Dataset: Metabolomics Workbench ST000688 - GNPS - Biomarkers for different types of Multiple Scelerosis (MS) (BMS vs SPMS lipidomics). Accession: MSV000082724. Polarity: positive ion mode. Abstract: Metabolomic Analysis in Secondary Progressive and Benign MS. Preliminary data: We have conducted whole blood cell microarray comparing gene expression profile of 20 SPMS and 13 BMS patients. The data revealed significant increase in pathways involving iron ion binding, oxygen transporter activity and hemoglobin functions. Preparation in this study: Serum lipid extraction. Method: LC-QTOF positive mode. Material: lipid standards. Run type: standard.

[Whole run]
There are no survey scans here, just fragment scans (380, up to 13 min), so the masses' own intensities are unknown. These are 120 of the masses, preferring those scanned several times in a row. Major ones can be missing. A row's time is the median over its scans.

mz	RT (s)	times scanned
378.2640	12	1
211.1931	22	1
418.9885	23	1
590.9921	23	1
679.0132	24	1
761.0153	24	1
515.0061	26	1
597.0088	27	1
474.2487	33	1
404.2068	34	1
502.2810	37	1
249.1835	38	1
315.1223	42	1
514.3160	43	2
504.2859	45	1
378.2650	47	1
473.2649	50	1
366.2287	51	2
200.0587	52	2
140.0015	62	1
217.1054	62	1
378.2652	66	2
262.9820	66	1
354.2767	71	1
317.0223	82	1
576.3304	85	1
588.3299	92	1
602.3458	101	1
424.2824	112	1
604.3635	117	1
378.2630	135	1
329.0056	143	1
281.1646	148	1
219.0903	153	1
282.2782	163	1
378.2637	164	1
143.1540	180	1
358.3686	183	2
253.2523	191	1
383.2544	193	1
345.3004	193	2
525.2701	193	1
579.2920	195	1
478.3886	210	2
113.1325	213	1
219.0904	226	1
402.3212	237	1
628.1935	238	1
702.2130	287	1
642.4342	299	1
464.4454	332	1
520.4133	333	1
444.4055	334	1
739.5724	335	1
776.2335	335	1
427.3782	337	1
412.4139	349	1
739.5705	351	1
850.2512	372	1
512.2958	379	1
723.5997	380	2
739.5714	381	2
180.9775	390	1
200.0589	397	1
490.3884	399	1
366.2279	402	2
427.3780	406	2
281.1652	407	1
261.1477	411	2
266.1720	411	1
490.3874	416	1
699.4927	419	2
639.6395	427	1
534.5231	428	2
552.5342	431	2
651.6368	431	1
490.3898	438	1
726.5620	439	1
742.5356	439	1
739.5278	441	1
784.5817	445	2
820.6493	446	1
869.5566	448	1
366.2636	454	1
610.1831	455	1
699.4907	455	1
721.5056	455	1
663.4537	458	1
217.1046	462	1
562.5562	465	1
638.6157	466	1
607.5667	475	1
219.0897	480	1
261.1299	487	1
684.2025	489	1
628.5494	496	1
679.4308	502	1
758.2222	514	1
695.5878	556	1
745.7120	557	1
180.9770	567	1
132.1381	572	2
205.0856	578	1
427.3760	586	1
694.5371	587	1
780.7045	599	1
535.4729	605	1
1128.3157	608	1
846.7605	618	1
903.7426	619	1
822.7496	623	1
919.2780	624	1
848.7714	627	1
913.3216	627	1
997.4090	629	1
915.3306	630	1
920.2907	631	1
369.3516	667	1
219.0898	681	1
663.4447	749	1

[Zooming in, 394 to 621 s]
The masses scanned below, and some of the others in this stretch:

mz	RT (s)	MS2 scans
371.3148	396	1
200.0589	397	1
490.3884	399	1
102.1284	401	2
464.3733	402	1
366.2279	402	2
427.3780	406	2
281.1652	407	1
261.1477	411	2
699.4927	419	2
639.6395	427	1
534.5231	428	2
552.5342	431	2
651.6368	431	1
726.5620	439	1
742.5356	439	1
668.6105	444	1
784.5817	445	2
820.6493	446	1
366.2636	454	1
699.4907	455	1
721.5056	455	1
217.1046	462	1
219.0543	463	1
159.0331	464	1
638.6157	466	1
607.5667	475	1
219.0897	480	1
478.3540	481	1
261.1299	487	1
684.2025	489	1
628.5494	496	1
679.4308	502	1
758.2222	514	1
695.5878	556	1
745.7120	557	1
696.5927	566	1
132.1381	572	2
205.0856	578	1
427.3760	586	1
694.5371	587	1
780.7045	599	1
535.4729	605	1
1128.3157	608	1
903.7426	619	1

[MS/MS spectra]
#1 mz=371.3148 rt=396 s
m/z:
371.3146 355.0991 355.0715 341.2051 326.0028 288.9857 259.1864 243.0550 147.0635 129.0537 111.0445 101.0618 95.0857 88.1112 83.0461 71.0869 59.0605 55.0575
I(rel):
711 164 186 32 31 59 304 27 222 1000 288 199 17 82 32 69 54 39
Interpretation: Tentatively Di(2-ethylhexyl) adipate, CCCCC(CC)COC(=O)CCCCC(=O)OCC(CC)CCCC (C22H42O4, [M+H]+). Class: Fatty Acyls. A better scan would help confirm this.
Possible structures for C22H42O4 [M+H]+ (probability):
  Di(2-ethylhexyl) adipate, CCCCC(CC)COC(=O)CCCCC(=O)OCC(CC)CCCC (0.65)
  Dioctyl adipate, CCCCCCCCOC(=O)CCCCC(=O)OCCCCCCCC (0.09)
  none of these (0.26)
Peaks:
  111.0445 = C6H7O2+
  129.0537 = C6H9O3+
  147.0635 = C6H11O4+
  371.3146 = precursor

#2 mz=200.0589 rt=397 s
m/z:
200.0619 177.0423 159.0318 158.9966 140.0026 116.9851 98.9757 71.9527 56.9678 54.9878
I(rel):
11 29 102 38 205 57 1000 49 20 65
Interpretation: Likely calcium adduct ion: CaC7H14NO3+.

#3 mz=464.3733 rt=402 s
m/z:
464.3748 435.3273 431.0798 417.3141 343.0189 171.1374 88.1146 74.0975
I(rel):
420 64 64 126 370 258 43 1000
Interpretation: Tentative composition C28H50NO4+. Class: Steroids and steroid derivatives. A better scan would help confirm this.
Peaks:
  74.0975 = C4H12N+
  171.1374 = C10H19O2+
  464.3748 = precursor

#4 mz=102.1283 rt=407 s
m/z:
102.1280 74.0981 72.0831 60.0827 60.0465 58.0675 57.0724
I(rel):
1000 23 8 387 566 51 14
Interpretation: Tentative composition C6H16N+.

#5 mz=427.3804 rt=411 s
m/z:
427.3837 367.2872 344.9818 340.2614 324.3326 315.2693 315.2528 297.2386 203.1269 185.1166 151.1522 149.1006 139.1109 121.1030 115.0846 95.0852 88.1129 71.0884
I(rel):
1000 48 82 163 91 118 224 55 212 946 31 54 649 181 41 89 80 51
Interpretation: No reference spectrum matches. Candidate ion formulas, none certain: C26H51O4+, score 0.44. By mass alone: 95.0852 C7H11+, 88.1129 C5H14N+.

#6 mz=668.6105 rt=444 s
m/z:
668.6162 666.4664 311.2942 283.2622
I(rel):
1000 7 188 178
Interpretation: Tentative composition C41H82NO5+.
Peaks:
  283.2622 = C18H35O2+
  311.2942 = C20H39O2+
  668.6162 = precursor

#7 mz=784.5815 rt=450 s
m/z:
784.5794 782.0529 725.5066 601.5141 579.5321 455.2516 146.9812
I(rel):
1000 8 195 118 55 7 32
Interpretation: Tentative composition C42H84NNaO8P+. Class: Glycerophospholipids.
Peaks:
  146.9812 = C2H5NaO4P+
  725.5066 = C39H75NaO8P+ (C3H9N lost)
  784.5794 = precursor

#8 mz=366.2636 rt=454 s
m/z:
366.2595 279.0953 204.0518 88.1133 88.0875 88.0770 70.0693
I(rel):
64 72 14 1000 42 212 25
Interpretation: Tentative composition C21H36NO4+. A better scan would help confirm this.

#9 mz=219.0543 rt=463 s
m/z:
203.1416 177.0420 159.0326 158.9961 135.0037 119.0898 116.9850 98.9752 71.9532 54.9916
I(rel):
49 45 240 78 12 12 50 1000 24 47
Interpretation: Reads as metal adduct ion.

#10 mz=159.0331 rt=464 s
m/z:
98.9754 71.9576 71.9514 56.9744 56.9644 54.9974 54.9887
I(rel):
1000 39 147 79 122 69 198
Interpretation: Reads as inorganic or metal-containing ion.

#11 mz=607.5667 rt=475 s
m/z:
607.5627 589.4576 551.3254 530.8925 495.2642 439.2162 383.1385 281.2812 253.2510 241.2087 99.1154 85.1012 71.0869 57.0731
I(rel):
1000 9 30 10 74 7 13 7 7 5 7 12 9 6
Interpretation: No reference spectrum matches. No formula scored well. By mass alone: 99.1154 C7H15+, 85.1012 C6H13+.

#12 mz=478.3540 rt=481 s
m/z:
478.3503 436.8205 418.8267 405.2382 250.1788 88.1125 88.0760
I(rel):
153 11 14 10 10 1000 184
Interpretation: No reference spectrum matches. Candidate ion formulas, none certain: C28H48NO5+, score 0.31. By mass alone: 88.1125 C5H14N+, 88.0760 C4H10NO+.

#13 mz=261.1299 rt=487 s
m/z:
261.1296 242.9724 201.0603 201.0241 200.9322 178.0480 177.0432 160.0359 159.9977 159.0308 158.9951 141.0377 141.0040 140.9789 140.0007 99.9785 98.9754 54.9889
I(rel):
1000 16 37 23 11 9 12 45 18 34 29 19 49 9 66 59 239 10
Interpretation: Likely calcium adduct ion: CaC10H25N2OS+.

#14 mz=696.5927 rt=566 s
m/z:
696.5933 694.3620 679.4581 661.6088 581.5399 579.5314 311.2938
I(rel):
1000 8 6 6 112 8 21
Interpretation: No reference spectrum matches. Candidate ion formulas, none certain: C45H78NO4+, score 0.30.

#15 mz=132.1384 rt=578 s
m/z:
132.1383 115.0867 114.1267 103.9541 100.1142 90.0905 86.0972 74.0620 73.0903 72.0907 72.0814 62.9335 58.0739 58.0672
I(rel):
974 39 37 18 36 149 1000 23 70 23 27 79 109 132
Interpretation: Ion C7H18NO+, likely [M+H]+ of C7H17NO; structure open. Class: Organonitrogen compounds.
Peaks:
  86.0972 = C5H12N+ (C2H6O lost)
  90.0905 = C4H12NO+ (C3H6 lost)
  132.1383 = precursor

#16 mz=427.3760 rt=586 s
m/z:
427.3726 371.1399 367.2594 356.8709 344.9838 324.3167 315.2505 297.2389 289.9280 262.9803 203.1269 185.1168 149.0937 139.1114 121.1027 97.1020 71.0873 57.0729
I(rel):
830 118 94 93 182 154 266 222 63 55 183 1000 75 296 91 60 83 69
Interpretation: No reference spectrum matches. Candidate ion formulas, none certain: C26H51O4+, score 0.56. Top candidate: [M+H]+ of C26H50O4. If C26H51O4+: assigned product ions: 315.2505 C18H35O4+, 297.2389 C18H33O3+, 203.1269 C10H19O4+, 185.1168 C10H17O3+, 139.1114 C9H15O+, 97.1020 C7H13+.

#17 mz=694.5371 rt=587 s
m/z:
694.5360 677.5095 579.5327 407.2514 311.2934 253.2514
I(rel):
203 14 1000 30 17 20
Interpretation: Ion formula C37H77NO8P+; adduct and structure open.

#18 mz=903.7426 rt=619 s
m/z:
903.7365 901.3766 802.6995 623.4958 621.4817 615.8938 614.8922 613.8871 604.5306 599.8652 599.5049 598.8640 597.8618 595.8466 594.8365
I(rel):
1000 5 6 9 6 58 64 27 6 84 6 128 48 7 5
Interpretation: Tentative composition C57H100NaO6+.

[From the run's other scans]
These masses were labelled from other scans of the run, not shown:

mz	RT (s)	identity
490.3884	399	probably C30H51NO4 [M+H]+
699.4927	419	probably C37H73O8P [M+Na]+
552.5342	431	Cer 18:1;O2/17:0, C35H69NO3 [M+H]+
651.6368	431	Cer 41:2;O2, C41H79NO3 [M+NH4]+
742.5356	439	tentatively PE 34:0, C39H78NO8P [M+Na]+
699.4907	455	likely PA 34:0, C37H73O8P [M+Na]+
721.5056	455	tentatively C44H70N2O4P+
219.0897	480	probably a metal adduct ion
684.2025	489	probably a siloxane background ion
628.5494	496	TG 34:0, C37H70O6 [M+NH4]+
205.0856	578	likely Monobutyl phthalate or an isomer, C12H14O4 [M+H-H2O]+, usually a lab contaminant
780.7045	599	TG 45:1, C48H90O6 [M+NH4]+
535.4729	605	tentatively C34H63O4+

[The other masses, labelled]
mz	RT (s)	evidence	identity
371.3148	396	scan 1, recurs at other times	tentatively Di(2-ethylhexyl) adipate, C22H42O4 [M+H]+, usually a lab contaminant (perhaps background, or a peak's tail)
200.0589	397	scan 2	probably a calcium adduct ion
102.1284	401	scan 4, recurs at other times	tentatively C6H16N+ (perhaps background, or a peak's tail)
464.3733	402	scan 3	tentatively C28H50NO4+
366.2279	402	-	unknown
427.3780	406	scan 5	unknown
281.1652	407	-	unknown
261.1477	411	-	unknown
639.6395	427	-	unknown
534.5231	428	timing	probably [M+H-H2O]+ of the molecule that gives 552.5342 (Cer 18:1;O2/17:0)
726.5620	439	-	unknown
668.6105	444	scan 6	tentatively C41H82NO5+
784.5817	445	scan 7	tentatively C42H84NNaO8P+
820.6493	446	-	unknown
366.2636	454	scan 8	tentatively C21H36NO4+
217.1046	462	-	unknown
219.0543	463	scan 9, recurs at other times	probably a metal adduct ion (perhaps background, or a peak's tail)
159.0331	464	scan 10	probably an inorganic or metal-containing ion
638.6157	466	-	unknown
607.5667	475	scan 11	unknown
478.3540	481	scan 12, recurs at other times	unknown (perhaps background, or a peak's tail)
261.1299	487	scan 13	probably a calcium adduct ion
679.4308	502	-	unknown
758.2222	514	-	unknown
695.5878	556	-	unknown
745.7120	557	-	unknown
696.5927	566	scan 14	unknown
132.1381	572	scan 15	probably C7H17NO [M+H]+
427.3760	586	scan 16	unknown
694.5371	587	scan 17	probably C37H77NO8P+
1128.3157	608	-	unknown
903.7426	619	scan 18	tentatively C57H100NaO6+

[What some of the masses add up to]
- At 431 s, 2 masses probably come from one molecule, Cer 18:1;O2/17:0 (C35H69NO3): 552.5342 [M+H]+ and 534.5231 [M+H-H2O]+.